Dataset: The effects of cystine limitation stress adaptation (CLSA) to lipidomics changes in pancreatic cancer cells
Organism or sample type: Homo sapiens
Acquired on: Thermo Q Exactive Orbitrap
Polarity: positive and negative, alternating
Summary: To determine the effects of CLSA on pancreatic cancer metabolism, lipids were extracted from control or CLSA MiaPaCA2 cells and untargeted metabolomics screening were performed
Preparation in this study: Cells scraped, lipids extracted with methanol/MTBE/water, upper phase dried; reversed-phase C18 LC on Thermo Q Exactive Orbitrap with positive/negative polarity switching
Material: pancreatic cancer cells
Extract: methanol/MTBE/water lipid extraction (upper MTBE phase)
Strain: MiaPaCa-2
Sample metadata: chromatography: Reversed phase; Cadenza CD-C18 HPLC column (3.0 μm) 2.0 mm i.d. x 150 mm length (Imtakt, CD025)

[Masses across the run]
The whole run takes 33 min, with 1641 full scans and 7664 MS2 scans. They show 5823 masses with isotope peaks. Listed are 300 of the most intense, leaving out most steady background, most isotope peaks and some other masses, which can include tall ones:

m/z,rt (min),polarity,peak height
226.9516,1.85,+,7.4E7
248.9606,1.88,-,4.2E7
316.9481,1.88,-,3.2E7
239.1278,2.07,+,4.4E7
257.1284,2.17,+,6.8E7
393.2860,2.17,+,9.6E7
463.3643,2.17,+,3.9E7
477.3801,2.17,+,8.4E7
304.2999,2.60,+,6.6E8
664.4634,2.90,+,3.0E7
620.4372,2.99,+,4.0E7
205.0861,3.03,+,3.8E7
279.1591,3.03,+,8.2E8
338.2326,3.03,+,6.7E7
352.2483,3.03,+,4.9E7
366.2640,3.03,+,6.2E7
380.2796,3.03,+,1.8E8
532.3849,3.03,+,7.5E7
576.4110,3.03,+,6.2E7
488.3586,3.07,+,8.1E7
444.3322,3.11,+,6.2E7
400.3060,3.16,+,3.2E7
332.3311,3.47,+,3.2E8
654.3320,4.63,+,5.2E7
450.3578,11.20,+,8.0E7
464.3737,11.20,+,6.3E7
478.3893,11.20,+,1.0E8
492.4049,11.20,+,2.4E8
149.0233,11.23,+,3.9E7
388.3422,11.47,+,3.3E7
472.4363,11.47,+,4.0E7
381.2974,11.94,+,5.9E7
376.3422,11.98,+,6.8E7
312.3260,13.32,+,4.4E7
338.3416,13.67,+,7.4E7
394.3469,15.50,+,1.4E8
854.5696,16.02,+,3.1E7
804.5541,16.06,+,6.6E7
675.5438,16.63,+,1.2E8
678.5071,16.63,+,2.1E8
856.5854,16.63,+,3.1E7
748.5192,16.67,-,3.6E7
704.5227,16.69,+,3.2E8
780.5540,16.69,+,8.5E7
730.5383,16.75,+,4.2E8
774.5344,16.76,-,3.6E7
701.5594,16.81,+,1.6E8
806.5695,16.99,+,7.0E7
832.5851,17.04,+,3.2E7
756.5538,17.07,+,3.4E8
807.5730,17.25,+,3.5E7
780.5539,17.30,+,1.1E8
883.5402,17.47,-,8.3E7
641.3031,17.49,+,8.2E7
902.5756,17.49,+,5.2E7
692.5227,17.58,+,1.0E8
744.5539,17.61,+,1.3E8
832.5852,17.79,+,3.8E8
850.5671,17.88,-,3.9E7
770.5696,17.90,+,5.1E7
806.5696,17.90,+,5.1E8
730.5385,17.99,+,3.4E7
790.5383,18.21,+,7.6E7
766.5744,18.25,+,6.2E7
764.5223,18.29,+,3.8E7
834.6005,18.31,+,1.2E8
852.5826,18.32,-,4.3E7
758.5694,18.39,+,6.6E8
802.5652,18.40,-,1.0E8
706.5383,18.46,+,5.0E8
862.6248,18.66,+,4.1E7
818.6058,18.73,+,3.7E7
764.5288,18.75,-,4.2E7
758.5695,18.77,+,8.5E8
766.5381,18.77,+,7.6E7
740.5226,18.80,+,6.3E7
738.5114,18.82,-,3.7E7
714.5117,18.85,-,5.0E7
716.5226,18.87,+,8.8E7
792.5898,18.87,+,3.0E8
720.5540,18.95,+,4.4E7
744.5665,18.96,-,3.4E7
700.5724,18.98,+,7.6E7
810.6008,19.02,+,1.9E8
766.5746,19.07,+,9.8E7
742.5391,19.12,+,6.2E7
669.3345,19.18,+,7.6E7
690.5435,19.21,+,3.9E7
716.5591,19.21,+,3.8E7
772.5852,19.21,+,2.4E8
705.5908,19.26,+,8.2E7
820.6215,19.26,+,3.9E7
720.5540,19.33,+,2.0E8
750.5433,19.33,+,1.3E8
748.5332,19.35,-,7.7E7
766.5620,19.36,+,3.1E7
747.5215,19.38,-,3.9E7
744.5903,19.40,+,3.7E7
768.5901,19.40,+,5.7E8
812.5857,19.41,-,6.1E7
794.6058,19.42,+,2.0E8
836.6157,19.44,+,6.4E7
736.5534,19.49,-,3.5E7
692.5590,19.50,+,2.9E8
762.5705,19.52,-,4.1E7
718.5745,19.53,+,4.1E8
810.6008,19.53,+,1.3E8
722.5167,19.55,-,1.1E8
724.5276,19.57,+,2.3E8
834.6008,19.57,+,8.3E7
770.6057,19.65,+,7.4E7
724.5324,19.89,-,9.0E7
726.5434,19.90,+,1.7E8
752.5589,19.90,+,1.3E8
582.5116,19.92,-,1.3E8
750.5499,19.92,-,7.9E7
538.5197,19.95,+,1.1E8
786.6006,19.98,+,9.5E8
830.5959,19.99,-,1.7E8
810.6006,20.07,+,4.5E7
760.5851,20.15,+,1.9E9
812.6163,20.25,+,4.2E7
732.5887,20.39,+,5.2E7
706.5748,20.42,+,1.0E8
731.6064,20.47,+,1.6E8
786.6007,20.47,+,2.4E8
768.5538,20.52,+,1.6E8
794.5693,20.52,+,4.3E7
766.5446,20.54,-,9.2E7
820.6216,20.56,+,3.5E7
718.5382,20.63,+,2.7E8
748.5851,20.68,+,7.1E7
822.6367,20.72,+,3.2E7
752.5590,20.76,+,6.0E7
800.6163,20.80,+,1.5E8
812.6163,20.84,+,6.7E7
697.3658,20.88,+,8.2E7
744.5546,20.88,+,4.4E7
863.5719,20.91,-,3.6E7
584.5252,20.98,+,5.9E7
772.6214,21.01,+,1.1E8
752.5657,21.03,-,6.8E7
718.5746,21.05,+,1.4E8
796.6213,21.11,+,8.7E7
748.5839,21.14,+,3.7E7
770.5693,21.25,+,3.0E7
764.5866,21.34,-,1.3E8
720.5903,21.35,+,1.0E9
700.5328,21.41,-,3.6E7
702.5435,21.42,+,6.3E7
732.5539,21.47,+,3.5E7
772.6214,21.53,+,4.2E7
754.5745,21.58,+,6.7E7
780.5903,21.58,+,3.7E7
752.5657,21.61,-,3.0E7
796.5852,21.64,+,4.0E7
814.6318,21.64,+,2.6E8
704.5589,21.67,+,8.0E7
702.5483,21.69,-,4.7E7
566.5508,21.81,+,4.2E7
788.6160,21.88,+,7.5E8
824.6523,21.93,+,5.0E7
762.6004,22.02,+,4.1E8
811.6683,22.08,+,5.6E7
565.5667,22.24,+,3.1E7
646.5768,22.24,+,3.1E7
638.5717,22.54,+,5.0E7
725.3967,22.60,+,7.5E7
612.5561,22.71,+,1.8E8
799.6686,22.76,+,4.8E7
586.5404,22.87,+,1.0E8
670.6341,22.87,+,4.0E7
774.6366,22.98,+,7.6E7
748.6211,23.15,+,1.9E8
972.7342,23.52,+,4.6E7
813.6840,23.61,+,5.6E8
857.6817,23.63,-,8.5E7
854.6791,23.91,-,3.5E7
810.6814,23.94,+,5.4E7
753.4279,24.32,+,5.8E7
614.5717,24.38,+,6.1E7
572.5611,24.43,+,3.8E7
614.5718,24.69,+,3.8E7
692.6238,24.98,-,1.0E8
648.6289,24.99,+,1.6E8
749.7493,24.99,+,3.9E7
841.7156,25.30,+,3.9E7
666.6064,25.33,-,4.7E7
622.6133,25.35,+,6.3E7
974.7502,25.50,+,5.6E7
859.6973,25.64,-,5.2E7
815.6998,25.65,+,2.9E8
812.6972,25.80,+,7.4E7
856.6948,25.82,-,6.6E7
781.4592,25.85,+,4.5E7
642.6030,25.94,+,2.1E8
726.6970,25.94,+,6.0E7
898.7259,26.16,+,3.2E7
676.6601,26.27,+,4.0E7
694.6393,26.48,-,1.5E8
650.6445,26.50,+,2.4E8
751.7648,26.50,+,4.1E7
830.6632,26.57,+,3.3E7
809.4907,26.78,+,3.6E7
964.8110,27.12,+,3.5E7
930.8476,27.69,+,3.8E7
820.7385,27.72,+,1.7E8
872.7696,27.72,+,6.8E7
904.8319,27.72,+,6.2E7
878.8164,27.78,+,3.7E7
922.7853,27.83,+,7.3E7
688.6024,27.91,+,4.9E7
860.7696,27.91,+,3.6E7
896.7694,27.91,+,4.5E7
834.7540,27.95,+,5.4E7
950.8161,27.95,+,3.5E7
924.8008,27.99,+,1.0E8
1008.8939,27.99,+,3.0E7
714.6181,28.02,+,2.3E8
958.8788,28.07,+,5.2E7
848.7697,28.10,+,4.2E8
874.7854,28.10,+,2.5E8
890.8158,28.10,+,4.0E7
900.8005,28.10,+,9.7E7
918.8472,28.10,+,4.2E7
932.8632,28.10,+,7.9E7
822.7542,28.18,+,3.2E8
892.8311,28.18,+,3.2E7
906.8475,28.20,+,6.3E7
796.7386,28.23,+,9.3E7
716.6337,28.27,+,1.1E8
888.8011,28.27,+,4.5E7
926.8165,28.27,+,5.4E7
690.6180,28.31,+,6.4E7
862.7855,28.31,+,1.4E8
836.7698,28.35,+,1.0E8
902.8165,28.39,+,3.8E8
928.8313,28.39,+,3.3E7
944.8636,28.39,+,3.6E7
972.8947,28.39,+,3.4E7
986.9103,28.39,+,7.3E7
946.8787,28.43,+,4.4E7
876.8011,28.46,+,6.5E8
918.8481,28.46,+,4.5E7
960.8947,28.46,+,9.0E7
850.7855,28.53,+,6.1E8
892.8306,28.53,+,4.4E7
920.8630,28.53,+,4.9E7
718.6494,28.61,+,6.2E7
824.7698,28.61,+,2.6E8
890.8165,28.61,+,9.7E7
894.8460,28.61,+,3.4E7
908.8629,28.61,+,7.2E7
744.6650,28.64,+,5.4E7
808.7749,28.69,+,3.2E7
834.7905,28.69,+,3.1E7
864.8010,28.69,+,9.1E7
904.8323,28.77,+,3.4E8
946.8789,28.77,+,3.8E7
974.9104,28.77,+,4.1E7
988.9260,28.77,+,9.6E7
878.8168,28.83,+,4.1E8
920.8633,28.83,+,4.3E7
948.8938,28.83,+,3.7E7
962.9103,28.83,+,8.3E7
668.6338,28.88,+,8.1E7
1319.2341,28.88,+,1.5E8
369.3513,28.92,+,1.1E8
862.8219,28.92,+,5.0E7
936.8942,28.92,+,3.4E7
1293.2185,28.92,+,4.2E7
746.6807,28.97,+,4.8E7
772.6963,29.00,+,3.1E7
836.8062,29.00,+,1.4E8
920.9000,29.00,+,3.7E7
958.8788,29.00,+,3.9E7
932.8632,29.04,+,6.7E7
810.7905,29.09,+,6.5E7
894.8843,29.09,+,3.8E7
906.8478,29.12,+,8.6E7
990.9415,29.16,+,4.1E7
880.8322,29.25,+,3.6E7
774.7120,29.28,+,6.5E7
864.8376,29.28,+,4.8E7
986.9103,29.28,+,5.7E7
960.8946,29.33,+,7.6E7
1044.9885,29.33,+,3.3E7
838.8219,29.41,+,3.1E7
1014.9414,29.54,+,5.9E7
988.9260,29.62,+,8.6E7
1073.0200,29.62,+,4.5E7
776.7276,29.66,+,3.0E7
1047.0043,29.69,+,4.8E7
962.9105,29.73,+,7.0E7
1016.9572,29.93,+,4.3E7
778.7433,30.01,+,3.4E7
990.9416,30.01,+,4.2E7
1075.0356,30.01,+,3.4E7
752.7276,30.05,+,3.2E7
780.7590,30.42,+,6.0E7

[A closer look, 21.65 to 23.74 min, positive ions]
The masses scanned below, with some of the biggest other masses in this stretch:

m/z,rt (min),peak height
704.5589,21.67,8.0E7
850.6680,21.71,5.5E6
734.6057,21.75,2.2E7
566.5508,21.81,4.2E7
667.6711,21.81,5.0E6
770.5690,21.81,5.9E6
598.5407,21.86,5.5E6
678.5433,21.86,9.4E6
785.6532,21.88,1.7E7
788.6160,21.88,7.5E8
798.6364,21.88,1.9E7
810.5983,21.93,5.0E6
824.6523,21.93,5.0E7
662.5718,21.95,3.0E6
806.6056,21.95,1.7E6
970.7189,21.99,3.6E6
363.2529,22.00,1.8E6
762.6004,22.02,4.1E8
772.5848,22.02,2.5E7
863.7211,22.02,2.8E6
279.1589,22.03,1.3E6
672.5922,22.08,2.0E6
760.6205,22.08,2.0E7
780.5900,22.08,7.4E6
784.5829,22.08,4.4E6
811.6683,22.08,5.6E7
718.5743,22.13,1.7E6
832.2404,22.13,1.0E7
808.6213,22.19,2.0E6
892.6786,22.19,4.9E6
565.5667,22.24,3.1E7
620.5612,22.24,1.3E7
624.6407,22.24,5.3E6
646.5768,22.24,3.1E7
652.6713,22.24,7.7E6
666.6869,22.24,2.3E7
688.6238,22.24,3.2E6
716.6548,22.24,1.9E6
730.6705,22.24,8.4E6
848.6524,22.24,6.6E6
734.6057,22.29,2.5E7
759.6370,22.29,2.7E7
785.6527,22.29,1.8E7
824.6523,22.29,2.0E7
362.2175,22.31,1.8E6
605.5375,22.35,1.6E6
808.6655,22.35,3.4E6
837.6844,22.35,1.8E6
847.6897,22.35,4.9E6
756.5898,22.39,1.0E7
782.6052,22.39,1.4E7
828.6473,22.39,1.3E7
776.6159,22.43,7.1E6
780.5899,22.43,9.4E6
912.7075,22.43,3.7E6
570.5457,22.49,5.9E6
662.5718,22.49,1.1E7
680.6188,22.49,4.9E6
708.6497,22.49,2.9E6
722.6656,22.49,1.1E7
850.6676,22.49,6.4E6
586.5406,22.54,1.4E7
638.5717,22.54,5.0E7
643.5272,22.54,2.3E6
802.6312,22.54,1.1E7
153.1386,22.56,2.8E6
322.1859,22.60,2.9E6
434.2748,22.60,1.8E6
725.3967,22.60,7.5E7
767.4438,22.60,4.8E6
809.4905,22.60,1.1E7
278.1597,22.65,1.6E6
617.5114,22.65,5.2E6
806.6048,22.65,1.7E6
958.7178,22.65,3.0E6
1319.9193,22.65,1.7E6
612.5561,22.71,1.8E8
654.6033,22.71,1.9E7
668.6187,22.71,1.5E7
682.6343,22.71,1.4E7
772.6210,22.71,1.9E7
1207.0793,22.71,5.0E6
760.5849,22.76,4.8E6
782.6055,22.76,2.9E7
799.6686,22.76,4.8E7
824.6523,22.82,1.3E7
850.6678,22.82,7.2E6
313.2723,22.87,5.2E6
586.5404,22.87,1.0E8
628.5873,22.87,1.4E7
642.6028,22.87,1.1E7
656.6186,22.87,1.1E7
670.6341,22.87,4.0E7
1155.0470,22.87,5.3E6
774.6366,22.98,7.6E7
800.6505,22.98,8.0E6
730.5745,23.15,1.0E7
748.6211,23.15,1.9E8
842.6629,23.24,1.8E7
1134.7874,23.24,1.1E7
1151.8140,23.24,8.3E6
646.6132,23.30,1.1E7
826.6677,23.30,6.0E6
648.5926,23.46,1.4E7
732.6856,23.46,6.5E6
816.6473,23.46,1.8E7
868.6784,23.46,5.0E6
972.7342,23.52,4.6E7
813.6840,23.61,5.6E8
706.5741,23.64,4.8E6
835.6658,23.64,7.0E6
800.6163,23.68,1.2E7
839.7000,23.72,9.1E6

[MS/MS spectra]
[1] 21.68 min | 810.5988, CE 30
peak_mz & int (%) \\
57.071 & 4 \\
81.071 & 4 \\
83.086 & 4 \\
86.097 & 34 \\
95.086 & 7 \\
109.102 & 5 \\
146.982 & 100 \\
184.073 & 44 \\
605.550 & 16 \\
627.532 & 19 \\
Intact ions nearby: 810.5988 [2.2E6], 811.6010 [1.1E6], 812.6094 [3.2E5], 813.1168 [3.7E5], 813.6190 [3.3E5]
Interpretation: Likely the lipid PC 36:1 (C44H86NO8P, [M+Na]+). This ion alone may not settle the call.
Peak assignments:
m/z 146.982 C2H5NaO4P+
m/z 109.102 C8H13+
m/z 95.086 C7H11+
m/z 86.097 C5H12N+
m/z 81.071 C6H9+
m/z 57.071 C4H9+

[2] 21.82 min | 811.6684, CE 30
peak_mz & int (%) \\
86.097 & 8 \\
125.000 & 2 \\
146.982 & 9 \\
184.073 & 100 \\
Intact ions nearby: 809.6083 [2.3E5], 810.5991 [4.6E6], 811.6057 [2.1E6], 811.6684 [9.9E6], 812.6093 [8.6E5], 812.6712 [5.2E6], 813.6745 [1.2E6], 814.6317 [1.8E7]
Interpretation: Likely the lipid SM 42:3;O2 (C47H91N2O6P, [M+H]+).
Peak assignments:
m/z 184.073 C5H15NO4P+
m/z 86.097 C5H12N+

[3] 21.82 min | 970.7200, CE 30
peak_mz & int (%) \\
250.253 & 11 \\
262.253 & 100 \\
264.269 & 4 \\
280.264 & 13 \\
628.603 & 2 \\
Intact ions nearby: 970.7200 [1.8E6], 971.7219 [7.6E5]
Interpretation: A weak lead: Hex2Cer 42:3;O2, C54H99NO13, [M+H]+.
Peak assignments:
m/z 280.264 C18H34NO+
m/z 264.269 C18H34N+
m/z 262.253 C18H32N+
m/z 250.253 C17H32N+

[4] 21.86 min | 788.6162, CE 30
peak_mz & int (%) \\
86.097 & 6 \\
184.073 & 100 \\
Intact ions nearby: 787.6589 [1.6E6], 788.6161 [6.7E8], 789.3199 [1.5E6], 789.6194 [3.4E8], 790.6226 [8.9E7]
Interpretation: Appears at about the same time as scan 1, and together they fit one molecule, C44H86NO8P, as [M+Na]+ there and [M+H]+ here. Lipid PC 36:1 (C44H86NO8P, [M+H]+); chains and positions are not fixed.
Peak assignments:
m/z 184.073 C5H15NO4P+
m/z 86.097 C5H12N+

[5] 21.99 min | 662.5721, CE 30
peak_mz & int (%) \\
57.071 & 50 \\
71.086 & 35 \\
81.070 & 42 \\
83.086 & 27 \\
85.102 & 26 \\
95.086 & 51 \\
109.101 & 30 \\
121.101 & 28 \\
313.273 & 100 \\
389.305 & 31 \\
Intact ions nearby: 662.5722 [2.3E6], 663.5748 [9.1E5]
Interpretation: Best ion formula, uncertain: C41H76NO5+.
Peak assignments:
m/z 389.305 C25H41O3+
m/z 313.273 C19H37O3+
m/z 121.101 C9H13+
m/z 109.101 C8H13+
m/z 95.086 C7H11+
m/z 85.102 C6H13+
m/z 83.086 C6H11+
m/z 81.070 C6H9+
m/z 71.086 C5H11+
m/z 57.071 C4H9+

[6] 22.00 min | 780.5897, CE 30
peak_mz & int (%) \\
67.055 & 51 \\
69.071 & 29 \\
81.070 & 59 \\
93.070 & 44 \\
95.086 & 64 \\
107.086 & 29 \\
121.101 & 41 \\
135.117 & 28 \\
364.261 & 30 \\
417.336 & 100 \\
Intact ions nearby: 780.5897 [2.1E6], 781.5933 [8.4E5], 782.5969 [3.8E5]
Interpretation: Ion formula C45H83NO7P+; adduct and structure open. Likely class: Glycerophospholipids.
Peak assignments:
m/z 417.336 C27H45O3+
m/z 364.261 C18H39NO4P+
m/z 135.117 C10H15+
m/z 121.101 C9H13+
m/z 107.086 C8H11+
m/z 95.086 C7H11+
m/z 93.070 C7H9+
m/z 81.070 C6H9+
m/z 69.071 C5H9+
m/z 67.055 C5H7+

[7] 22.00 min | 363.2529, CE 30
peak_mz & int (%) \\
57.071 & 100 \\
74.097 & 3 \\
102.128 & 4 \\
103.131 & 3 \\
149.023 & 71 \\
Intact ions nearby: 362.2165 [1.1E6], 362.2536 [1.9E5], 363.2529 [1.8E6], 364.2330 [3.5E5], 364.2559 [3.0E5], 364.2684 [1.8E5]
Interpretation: Ion formula C22H35O4+; adduct and structure open. Likely class: Benzene and substituted derivatives.
Peak assignments:
m/z 149.023 C8H5O3+
m/z 57.071 C4H9+

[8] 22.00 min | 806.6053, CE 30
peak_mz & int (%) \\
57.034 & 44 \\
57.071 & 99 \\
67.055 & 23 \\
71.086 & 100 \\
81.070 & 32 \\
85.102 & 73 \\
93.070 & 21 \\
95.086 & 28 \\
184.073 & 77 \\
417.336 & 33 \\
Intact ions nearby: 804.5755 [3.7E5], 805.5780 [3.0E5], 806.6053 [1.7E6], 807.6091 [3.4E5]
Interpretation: Small ions: 95.086 C7H11+, 93.070 C7H9+, 85.102 C6H13+, 81.070 C6H9+, 71.086 C5H11+, 67.055 C5H7+, 57.071 C4H9+, 57.034 C3H5O+.

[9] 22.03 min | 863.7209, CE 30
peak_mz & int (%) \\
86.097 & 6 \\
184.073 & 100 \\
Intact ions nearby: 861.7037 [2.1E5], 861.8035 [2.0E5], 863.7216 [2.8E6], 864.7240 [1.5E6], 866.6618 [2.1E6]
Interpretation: Ion formula C48H100N2O8P+; adduct and structure open. Likely class: Glycerophospholipids.
Peak assignments:
m/z 184.073 C5H15NO4P+
m/z 86.097 C5H12N+

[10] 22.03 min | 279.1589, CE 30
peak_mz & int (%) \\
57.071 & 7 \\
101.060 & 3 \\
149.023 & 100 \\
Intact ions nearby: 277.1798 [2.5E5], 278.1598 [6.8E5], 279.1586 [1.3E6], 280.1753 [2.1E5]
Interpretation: Ion C16H23O4+, likely [M+H]+ of C16H22O4; structure open.
Peak assignments:
m/z 149.023 C8H5O3+ (loss of C8H18O)
m/z 57.071 C4H9+

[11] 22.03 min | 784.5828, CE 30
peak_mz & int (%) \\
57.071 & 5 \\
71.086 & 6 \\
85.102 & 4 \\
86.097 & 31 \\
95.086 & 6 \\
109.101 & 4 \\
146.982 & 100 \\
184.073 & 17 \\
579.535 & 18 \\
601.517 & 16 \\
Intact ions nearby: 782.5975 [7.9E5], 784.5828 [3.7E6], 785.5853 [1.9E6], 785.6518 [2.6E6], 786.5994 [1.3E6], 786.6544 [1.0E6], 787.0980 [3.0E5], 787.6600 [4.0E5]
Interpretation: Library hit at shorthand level: PC 34:0 | C42H84NO8P | [M+Na]+.
Peak assignments:
m/z 601.517 C37H70NaO4+ (loss of C5H14NO4P)
m/z 146.982 C2H5NaO4P+
m/z 109.101 C8H13+
m/z 95.086 C7H11+
m/z 86.097 C5H12N+
m/z 85.102 C6H13+
m/z 71.086 C5H11+

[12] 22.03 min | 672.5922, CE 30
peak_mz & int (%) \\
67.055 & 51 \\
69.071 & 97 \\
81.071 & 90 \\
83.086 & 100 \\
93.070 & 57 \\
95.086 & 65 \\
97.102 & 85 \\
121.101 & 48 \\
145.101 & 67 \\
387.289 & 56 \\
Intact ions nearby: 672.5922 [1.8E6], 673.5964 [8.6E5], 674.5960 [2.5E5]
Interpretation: Ion formula C43H78NO4+; adduct and structure open. Likely class: Glycerolipids.
Peak assignments:
m/z 387.289 C25H39O3+
m/z 145.101 C11H13+
m/z 121.101 C9H13+
m/z 97.102 C7H13+
m/z 95.086 C7H11+
m/z 93.070 C7H9+
m/z 83.086 C6H11+
m/z 81.071 C6H9+
m/z 69.071 C5H9+
m/z 67.055 C5H7+

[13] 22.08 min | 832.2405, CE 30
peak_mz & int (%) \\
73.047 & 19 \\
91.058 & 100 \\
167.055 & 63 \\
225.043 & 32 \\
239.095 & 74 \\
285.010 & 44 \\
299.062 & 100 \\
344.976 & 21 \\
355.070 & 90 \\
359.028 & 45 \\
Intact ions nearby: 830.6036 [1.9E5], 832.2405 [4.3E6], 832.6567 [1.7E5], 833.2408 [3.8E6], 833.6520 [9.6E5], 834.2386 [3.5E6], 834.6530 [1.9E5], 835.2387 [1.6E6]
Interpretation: Reads as siloxane background ion.

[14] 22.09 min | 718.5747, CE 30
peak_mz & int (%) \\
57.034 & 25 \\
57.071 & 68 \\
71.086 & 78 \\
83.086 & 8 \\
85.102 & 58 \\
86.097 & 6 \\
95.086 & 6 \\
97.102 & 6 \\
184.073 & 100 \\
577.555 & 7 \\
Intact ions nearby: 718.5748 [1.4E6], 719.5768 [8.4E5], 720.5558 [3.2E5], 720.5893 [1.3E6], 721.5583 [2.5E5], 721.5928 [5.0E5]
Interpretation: Best ion formula, uncertain: C40H81NO7P+. Likely class: Glycerophospholipids.
Peak assignments:
m/z 577.555 C38H73O3+ (loss of C2H8NO4P)
m/z 184.073 C5H15NO4P+
m/z 97.102 C7H13+
m/z 95.086 C7H11+
m/z 86.097 C5H12N+
m/z 85.102 C6H13+
m/z 83.086 C6H11+
m/z 71.086 C5H11+
m/z 57.071 C4H9+
m/z 57.034 C3H5O+

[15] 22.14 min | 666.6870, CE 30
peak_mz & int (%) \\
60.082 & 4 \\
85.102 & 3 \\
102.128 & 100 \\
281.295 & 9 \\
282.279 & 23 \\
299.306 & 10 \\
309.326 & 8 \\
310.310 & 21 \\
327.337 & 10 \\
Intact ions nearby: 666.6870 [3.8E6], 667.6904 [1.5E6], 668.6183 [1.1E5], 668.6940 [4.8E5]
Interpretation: Ranked ion formulas (unconfirmed): C42H88N3O2+ 0.89. If C42H88N3O2+: assigned ions: 327.337 C20H43N2O+, 310.310 C20H40NO+, 309.326 C20H41N2+, 299.306 C18H39N2O+, 282.279 C18H36NO+, 281.295 C18H37N2+, 102.128 C6H16N+, 60.082 C3H10N+.

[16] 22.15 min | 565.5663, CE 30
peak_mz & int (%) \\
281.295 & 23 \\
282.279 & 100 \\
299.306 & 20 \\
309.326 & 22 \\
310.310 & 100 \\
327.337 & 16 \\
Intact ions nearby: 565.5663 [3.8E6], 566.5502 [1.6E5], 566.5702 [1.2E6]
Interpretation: Likely N-[2-(hexadecanoylamino)ethyl]octadecanamide, CCCCCCCCCCCCCCCCCC(=O)NCCNC(=O)CCCCCCCCCCCCCCC or a close isomer (C36H72N2O2, [M+H]+). Likely class: Fatty Acyls.
Peak assignments:
m/z 327.337 C20H43N2O+
m/z 310.310 C20H40NO+
m/z 309.326 C20H41N2+
m/z 299.306 C18H39N2O+
m/z 282.279 C18H36NO+
m/z 281.295 C18H37N2+

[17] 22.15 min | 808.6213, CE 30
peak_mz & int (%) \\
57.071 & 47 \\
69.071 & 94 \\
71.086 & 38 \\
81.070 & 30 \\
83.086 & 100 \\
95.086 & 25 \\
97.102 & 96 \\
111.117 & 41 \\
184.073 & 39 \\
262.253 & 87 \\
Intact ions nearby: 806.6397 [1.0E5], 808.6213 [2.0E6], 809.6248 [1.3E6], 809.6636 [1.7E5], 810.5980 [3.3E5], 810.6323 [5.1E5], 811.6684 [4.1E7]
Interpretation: Best ion formula, uncertain: C47H87NO7P+. The call may need more than this one scan.
Peak assignments:
m/z 262.253 C18H32N+
m/z 184.073 C5H15NO4P+
m/z 111.117 C8H15+
m/z 97.102 C7H13+
m/z 95.086 C7H11+
m/z 83.086 C6H11+
m/z 81.070 C6H9+
m/z 71.086 C5H11+
m/z 69.071 C5H9+
m/z 57.071 C4H9+

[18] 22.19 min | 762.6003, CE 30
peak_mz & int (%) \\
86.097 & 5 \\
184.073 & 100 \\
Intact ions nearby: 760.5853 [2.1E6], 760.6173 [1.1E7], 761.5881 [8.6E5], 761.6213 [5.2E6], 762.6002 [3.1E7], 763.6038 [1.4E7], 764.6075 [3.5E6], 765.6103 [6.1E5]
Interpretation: Comes out with scan 11, and the two masses fit one molecule, C42H84NO8P, as [M+Na]+ there and [M+H]+ here. [M+H]+ of PC 34:0, C42H84NO8P (rule-based lipid annotation).
Peak assignments:
m/z 184.073 C5H15NO4P+
m/z 86.097 C5H12N+

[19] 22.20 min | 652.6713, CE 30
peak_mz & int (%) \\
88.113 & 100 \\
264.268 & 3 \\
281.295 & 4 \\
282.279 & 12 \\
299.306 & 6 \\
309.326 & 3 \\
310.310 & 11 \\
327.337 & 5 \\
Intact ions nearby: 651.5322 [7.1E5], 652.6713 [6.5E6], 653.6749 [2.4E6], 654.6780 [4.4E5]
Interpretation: Small ions: 88.113 C5H14N+. Ranked ion formulas (unconfirmed): C41H86N3O2+ 0.40.

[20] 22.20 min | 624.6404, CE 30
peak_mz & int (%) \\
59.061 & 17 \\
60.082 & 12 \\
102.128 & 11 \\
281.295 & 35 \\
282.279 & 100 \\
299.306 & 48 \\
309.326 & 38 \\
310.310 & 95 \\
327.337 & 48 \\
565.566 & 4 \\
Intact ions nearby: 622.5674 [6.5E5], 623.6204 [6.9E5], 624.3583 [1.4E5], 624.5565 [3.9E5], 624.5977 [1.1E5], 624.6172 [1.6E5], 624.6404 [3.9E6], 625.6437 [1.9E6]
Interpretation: Small ions: 102.128 C6H16N+, 60.082 C3H10N+, 59.061 C2H7N2+. Ranked ion formulas (unconfirmed): C39H82N3O2+ 0.11.

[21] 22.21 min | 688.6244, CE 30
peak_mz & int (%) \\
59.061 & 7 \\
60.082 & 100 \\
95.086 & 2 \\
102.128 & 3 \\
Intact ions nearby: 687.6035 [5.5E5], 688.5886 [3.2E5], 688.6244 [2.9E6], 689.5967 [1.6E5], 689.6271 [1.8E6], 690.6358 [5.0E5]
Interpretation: Small ions: 60.082 C3H10N+, 59.061 C2H7N2+.

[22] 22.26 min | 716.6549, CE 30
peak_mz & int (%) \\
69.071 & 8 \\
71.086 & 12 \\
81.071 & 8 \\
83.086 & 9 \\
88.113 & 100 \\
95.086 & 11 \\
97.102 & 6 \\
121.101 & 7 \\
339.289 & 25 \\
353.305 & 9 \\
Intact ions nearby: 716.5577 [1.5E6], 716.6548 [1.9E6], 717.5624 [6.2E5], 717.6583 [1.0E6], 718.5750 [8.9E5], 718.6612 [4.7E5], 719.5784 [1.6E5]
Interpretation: Ranked ion formulas (unconfirmed): C46H86NO4+ 0.87. If C46H86NO4+: fragment formulas: 353.305 C22H41O3+, 339.289 C21H39O3+, 121.101 C9H13+, 97.102 C7H13+, 95.086 C7H11+, 83.086 C6H11+, 81.071 C6H9+, 71.086 C5H11+, 69.071 C5H9+.

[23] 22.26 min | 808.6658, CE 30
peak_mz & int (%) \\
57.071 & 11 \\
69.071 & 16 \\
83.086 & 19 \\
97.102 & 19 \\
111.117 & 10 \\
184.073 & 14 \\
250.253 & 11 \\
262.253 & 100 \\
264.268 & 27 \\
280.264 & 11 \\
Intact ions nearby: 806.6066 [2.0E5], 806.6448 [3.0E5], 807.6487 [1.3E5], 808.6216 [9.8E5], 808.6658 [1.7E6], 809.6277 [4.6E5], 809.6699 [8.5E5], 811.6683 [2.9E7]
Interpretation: A weak lead: HexCer 42:3;O2, C48H89NO8, [M+H]+.
Peak assignments:
m/z 280.264 C18H34NO+
m/z 264.268 C18H34N+
m/z 262.253 C18H32N+
m/z 250.253 C17H32N+
m/z 111.117 C8H15+
m/z 97.102 C7H13+
m/z 83.086 C6H11+
m/z 69.071 C5H9+
m/z 57.071 C4H9+

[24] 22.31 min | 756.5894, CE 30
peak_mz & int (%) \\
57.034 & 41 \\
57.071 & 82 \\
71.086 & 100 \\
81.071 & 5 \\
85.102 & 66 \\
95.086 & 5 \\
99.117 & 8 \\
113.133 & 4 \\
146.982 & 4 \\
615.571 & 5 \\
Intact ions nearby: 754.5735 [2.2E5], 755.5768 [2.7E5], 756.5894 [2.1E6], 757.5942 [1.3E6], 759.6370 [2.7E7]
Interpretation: A weak lead: PC O-33:0, C41H84NO7P, [M+Na]+. This ion alone may not settle the call.
Peak assignments:
m/z 146.982 C2H5NaO4P+
m/z 113.133 C8H17+
m/z 99.117 C7H15+
m/z 95.086 C7H11+
m/z 85.102 C6H13+
m/z 81.071 C6H9+
m/z 71.086 C5H11+
m/z 57.071 C4H9+
m/z 57.034 C3H5O+

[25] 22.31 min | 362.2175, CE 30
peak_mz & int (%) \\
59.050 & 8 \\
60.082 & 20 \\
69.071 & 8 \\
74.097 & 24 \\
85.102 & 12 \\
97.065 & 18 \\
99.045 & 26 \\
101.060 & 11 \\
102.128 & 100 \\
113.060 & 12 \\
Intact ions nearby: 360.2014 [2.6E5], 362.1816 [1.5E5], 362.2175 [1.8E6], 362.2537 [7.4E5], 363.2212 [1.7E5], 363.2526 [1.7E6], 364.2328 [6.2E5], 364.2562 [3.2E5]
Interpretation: Best ion formula, uncertain: C17H32NO7+.
Peak assignments:
m/z 113.060 C6H9O2+
m/z 101.060 C5H9O2+
m/z 99.045 C5H7O2+
m/z 97.065 C6H9O+
m/z 85.102 C6H13+
m/z 69.071 C5H9+
m/z 59.050 C3H7O+

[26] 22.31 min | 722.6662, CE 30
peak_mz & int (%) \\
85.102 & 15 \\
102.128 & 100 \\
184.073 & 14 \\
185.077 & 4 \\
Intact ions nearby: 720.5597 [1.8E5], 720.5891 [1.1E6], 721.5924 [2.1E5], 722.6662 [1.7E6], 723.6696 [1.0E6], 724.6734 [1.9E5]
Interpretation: Small ions: 102.128 C6H16N+, 85.102 C6H13+. Ranked ion formulas (unconfirmed): C45H88NO5+ 0.85.

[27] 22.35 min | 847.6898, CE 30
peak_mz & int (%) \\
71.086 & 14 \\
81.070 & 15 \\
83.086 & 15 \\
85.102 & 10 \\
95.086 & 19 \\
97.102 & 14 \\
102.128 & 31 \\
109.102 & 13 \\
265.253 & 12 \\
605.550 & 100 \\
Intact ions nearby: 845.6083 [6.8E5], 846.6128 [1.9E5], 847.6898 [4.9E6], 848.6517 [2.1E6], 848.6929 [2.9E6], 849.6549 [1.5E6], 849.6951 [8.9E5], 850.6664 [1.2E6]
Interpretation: Small ions: 109.102 C8H13+, 102.128 C6H16N+, 97.102 C7H13+, 95.086 C7H11+, 85.102 C6H13+, 83.086 C6H11+, 81.070 C6H9+, 71.086 C5H11+.

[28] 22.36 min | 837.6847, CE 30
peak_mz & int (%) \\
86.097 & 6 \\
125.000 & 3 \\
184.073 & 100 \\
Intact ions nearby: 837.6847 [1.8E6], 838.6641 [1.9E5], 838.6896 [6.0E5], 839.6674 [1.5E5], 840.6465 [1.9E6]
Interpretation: Ion C49H94N2O6P+, likely [M+H]+ of C49H93N2O6P; structure open.
Peak assignments:
m/z 184.073 C5H15NO4P+
m/z 86.097 C5H12N+

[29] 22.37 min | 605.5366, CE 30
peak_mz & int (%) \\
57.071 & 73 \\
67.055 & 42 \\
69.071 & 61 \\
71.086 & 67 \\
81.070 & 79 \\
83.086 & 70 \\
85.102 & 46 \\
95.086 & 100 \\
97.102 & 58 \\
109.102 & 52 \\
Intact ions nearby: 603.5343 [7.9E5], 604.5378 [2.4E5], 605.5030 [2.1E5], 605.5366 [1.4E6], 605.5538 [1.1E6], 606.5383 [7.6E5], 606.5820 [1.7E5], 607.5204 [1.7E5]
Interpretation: Small ions: 109.102 C8H13+, 97.102 C7H13+, 95.086 C7H11+, 85.102 C6H13+, 83.086 C6H11+, 81.070 C6H9+, 71.086 C5H11+, 69.071 C5H9+, 67.055 C5H7+, 57.071 C4H9+. Ranked ion formulas (unconfirmed): C35H73O7+ 0.46.

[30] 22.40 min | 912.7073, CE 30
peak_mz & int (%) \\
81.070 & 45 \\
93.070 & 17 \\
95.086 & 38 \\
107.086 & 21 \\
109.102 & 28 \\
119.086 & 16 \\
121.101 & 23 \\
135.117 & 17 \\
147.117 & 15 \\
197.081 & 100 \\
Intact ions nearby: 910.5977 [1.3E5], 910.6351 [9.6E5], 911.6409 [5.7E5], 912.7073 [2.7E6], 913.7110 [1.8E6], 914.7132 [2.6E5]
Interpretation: Ion C59H94NO6+, likely [M+NH4]+ of C59H90O6; structure open.
Peak assignments:
m/z 197.081 C10H13O4+
m/z 147.117 C11H15+
m/z 135.117 C10H15+
m/z 121.101 C9H13+
m/z 119.086 C9H11+
m/z 109.102 C8H13+
m/z 107.086 C8H11+
m/z 95.086 C7H11+
m/z 93.070 C7H9+
m/z 81.070 C6H9+

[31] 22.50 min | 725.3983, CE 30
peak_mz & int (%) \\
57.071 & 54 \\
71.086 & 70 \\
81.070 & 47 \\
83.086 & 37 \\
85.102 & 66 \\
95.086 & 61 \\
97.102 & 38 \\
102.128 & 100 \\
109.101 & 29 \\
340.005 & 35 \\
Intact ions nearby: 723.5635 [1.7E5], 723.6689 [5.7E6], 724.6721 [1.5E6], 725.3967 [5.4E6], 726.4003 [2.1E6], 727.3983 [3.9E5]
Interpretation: Small ions: 109.101 C8H13+, 102.128 C6H16N+, 97.102 C7H13+, 95.086 C7H11+, 85.102 C6H13+, 83.086 C6H11+, 81.070 C6H9+, 71.086 C5H11+, 57.071 C4H9+.

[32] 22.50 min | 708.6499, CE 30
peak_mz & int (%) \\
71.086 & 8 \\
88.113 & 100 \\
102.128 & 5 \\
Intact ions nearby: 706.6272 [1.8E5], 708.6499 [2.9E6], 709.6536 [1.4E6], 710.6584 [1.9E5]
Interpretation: Best ion formula, uncertain: C44H86NO5+.
Peak assignments:
m/z 102.128 C6H16N+
m/z 88.113 C5H14N+
m/z 71.086 C5H11+

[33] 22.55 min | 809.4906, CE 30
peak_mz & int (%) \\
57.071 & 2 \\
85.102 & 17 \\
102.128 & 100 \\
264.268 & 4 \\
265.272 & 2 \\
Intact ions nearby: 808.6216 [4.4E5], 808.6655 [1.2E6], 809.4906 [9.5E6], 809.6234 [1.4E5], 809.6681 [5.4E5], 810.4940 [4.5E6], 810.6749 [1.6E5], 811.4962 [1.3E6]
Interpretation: Small ions: 102.128 C6H16N+, 85.102 C6H13+.

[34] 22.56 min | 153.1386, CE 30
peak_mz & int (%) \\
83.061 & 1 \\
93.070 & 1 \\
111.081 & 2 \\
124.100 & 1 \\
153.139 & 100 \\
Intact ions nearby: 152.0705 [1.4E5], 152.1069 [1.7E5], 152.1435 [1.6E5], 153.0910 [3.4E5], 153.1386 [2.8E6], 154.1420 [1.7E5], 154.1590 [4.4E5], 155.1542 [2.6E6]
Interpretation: Best ion formula, uncertain: C9H17N2+.
Peak assignments:
m/z 153.139 precursor
m/z 93.070 C7H9+ (loss of C2H8N2)
m/z 83.061 C4H7N2+ (loss of C5H10)

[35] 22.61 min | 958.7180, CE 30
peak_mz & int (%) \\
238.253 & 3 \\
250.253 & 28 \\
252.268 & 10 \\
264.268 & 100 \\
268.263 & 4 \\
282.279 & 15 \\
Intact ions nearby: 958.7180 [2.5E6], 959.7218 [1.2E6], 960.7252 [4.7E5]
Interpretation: A weak lead: Hex2Cer 41:2;O2, C53H99NO13, [M+H]+.
Peak assignments:
m/z 282.279 C18H36NO+
m/z 268.263 C17H34NO+
m/z 264.268 C18H34N+
m/z 252.268 C17H34N+
m/z 250.253 C17H32N+

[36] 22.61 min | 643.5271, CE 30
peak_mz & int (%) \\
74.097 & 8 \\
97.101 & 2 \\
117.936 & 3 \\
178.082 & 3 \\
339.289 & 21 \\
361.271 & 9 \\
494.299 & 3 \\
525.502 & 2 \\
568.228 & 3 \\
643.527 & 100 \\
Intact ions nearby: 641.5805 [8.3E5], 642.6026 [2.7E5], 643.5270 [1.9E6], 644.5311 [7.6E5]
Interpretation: Best ion formula, uncertain: C39H72NaO5+.
Peak assignments:
m/z 643.527 precursor
m/z 361.271 C21H38NaO3+
m/z 339.289 C21H39O3+
m/z 97.101 C7H13+

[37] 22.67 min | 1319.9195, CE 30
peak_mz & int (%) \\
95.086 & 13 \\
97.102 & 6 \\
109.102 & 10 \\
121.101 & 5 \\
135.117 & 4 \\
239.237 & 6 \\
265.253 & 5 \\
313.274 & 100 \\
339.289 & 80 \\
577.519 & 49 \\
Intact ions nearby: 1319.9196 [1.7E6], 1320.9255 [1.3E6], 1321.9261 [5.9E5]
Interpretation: Small ions: 121.101 C9H13+, 109.102 C8H13+, 97.102 C7H13+, 95.086 C7H11+.

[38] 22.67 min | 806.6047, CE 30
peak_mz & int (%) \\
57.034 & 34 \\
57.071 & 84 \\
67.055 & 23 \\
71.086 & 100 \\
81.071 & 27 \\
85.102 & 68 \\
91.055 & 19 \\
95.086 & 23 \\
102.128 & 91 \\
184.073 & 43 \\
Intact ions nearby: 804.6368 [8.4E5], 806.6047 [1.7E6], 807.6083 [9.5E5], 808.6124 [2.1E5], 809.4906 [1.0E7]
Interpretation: Best ion formula, uncertain: C47H85NO7P+.
Peak assignments:
m/z 184.073 C5H15NO4P+
m/z 102.128 C6H16N+
m/z 95.086 C7H11+
m/z 91.055 C7H7+
m/z 85.102 C6H13+
m/z 81.071 C6H9+
m/z 71.086 C5H11+
m/z 67.055 C5H7+
m/z 57.071 C4H9+
m/z 57.034 C3H5O+

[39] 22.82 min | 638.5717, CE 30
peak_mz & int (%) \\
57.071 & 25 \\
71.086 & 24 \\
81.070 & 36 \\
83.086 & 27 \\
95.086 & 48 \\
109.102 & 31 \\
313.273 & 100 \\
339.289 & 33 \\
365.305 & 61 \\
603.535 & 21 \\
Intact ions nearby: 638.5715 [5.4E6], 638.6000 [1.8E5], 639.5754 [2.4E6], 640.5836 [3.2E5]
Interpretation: Ion formula C39H76NO5+; adduct and structure open. Likely class: Glycerolipids.
Peak assignments:
m/z 603.535 C39H71O4+ (loss of H2O + NH3)
m/z 365.305 C23H41O3+
m/z 339.289 C21H39O3+
m/z 313.273 C19H37O3+
m/z 109.102 C8H13+
m/z 95.086 C7H11+
m/z 83.086 C6H11+
m/z 81.070 C6H9+
m/z 71.086 C5H11+
m/z 57.071 C4H9+

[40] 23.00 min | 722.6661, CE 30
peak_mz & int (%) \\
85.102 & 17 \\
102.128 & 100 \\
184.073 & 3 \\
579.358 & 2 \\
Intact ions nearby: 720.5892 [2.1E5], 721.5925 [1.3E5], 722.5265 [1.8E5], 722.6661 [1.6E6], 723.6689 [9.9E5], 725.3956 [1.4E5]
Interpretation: Level 4: C45H88NO5+.
Peak assignments:
m/z 85.102 C6H13+

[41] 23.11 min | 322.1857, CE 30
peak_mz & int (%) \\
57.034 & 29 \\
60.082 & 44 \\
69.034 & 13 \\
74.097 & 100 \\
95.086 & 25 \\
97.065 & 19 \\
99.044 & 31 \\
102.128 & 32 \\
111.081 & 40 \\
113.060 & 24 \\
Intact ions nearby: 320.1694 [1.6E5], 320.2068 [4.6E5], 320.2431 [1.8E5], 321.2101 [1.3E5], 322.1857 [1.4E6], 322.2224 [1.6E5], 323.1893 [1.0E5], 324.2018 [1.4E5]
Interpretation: Best ion formula, uncertain: C14H28NO7+.
Peak assignments:
m/z 113.060 C6H9O2+
m/z 111.081 C7H11O+
m/z 99.044 C5H7O2+
m/z 97.065 C6H9O+
m/z 95.086 C7H11+
m/z 69.034 C4H5O+
m/z 57.034 C3H5O+

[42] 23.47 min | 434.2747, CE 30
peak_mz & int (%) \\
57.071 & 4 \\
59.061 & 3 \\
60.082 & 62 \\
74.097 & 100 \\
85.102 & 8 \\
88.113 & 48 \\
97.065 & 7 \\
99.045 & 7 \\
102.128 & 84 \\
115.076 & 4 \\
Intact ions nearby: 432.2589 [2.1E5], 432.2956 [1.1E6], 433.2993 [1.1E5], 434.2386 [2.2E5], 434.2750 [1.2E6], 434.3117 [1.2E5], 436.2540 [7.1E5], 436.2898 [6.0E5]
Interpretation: Ranked ion formulas (unconfirmed): C21H40NO8+ 0.86. If C21H40NO8+: assigned product ions: 99.045 C5H7O2+, 97.065 C6H9O+, 85.102 C6H13+.

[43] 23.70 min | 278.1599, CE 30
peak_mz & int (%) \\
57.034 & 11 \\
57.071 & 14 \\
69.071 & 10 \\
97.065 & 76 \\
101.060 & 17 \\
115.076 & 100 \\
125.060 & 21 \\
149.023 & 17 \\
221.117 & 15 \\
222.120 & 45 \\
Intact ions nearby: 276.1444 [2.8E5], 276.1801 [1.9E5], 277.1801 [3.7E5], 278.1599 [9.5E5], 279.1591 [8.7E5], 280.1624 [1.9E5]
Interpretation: Ion C12H24NO6+, likely [M+NH4]+ of C12H20O6; structure open.
Peak assignments:
m/z 149.023 C8H5O3+
m/z 125.060 C7H9O2+
m/z 115.076 C6H11O2+ (loss of C6H13NO4)
m/z 101.060 C5H9O2+ (loss of C7H15NO4)
m/z 97.065 C6H9O+ (loss of C6H15NO5)
m/z 69.071 C5H9+
m/z 57.071 C4H9+
m/z 57.034 C3H5O+

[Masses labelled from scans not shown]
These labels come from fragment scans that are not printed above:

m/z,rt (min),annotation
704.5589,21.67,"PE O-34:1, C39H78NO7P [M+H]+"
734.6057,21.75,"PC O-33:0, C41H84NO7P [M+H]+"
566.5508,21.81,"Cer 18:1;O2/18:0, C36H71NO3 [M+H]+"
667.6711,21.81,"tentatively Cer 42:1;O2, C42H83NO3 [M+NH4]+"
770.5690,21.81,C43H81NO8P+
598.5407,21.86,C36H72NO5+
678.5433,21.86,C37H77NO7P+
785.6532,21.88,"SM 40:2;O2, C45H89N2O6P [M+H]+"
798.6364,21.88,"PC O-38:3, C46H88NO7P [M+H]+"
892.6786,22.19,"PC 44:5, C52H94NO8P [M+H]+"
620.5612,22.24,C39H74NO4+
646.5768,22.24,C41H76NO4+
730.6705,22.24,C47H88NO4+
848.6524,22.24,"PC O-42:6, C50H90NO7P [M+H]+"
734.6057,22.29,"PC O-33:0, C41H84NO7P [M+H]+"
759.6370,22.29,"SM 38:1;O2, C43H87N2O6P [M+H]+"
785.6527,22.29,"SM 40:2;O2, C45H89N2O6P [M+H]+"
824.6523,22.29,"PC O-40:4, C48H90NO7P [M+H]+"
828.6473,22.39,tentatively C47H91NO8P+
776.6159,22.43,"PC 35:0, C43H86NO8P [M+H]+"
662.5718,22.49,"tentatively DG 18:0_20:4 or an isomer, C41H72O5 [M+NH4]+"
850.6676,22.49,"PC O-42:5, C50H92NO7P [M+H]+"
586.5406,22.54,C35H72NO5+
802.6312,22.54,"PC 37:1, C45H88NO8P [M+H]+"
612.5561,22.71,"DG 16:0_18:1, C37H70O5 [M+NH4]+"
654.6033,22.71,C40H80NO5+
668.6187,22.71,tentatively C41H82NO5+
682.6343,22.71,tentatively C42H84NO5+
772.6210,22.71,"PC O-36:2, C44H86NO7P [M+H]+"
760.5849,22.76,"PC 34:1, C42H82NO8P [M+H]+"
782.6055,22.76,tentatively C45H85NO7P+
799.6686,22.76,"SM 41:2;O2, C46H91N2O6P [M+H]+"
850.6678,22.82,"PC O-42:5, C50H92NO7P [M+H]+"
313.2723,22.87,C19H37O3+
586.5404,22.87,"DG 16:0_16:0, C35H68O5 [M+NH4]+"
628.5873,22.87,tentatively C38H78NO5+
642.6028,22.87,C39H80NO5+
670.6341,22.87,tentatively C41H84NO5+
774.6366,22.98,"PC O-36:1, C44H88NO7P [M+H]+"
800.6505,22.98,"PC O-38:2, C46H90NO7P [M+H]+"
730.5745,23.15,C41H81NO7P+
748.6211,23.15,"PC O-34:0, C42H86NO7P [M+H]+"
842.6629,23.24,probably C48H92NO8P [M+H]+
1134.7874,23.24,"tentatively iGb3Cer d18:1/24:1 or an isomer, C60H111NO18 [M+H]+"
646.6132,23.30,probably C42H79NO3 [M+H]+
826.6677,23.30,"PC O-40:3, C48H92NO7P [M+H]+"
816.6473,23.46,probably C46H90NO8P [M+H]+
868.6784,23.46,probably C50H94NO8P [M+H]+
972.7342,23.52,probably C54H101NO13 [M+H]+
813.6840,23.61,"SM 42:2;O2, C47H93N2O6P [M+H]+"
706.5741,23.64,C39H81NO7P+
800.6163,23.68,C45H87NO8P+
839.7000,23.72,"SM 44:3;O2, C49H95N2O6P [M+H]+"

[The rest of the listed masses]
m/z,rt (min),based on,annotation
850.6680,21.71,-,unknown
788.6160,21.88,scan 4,"PC 36:1, C44H86NO8P [M+H]+"
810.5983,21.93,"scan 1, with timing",probably [M+Na]+ of the molecule that gives 788.6160 (PC 36:1)
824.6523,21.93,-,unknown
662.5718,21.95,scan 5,tentatively C41H76NO5+
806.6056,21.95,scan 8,unknown
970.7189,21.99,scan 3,"tentatively Hex2Cer 42:3;O2, C54H99NO13 [M+H]+"
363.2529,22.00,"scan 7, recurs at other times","C22H35O4+ (perhaps background, or a peak's tail)"
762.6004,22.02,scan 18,"PC 34:0, C42H84NO8P [M+H]+"
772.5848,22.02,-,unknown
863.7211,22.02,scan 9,C48H100N2O8P+
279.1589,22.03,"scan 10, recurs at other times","probably C16H22O4 [M+H]+ (perhaps background, or a peak's tail)"
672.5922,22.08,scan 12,C43H78NO4+
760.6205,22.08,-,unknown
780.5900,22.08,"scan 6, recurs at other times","C45H83NO7P+ (perhaps background, or a peak's tail)"
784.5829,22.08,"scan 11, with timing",probably [M+Na]+ of the molecule that gives 762.6004 (PC 34:0)
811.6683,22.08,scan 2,"likely SM 42:3;O2, C47H91N2O6P [M+H]+"
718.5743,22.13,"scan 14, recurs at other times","tentatively C40H81NO7P+ (perhaps background, or a peak's tail)"
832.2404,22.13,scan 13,probably a siloxane background ion
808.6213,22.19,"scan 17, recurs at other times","tentatively C47H87NO7P+ (perhaps background, or a peak's tail)"
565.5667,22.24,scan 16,"likely N-[2-(hexadecanoylamino)ethyl]octadecanamide or an isomer, C36H72N2O2 [M+H]+, usually a lab contaminant"
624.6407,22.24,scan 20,unknown
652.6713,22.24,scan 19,unknown
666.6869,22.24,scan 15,unknown
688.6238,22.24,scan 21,unknown
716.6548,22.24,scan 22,unknown
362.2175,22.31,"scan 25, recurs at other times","tentatively C17H32NO7+ (perhaps background, or a peak's tail)"
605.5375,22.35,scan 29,unknown
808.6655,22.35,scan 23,"tentatively HexCer 42:3;O2, C48H89NO8 [M+H]+"
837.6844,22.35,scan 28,probably C49H93N2O6P [M+H]+
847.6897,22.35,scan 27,unknown
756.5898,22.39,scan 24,"tentatively PC O-33:0, C41H84NO7P [M+Na]+"
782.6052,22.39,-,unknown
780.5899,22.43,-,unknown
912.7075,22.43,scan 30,probably C59H90O6 [M+NH4]+
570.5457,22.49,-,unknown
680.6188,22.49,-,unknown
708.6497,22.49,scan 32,tentatively C44H86NO5+
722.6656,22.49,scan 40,C45H88NO5+
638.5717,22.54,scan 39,C39H76NO5+
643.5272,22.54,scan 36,tentatively C39H72NaO5+
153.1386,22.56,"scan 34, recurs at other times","tentatively C9H17N2+ (perhaps background, or a peak's tail)"
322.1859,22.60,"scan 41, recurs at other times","tentatively C14H28NO7+ (perhaps background, or a peak's tail)"
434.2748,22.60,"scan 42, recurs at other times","unknown (perhaps background, or a peak's tail)"
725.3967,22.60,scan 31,unknown
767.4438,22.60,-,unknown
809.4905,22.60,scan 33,unknown
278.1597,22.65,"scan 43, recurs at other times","probably C12H20O6 [M+NH4]+ (perhaps background, or a peak's tail)"
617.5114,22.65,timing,probably [M+Na]+ of the molecule that gives 612.5561 (DG 16:0_18:1)
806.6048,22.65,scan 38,tentatively C47H85NO7P+
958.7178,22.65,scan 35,"tentatively Hex2Cer 41:2;O2, C53H99NO13 [M+H]+"
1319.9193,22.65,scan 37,unknown
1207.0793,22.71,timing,probably [2M+NH4]+ of the molecule that gives 612.5561 (DG 16:0_18:1)
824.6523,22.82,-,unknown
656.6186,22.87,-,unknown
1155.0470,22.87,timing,probably [2M+NH4]+ of the molecule that gives 586.5404 (DG 16:0_16:0)
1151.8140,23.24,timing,probably [M+NH4]+ of the molecule that gives 1134.7874 (tentatively iGb3Cer d18:1/24:1 or an isomer)
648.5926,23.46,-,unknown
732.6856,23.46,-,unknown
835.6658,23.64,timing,probably [M+Na]+ of the molecule that gives 813.6840 (SM 42:2;O2)

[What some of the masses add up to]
- At 21.88 min, 2 masses probably come from one molecule, PC 36:1 (C44H86NO8P): 788.6160 [M+H]+ and 810.5983 [M+Na]+.
- At 22.02 min, 2 masses probably come from one molecule, PC 34:0 (C42H84NO8P): 762.6004 [M+H]+ and 784.5829 [M+Na]+.
- At 22.71 min, 3 masses probably come from one molecule, DG 16:0_18:1 (C37H70O5): 612.5561 [M+NH4]+, 617.5114 [M+Na]+ and 1207.0793 [2M+NH4]+.
- At 22.87 min, 2 masses probably come from one molecule, DG 16:0_16:0 (C35H68O5): 586.5404 [M+NH4]+ and 1155.0470 [2M+NH4]+.
- At 23.24 min, 2 masses probably come from one molecule, tentatively iGb3Cer d18:1/24:1 or an isomer (C60H111NO18): 1134.7874 [M+H]+ and 1151.8140 [M+NH4]+.
- At 23.61 min, 2 masses probably come from one molecule, SM 42:2;O2 (C47H93N2O6P): 813.6840 [M+H]+ and 835.6658 [M+Na]+.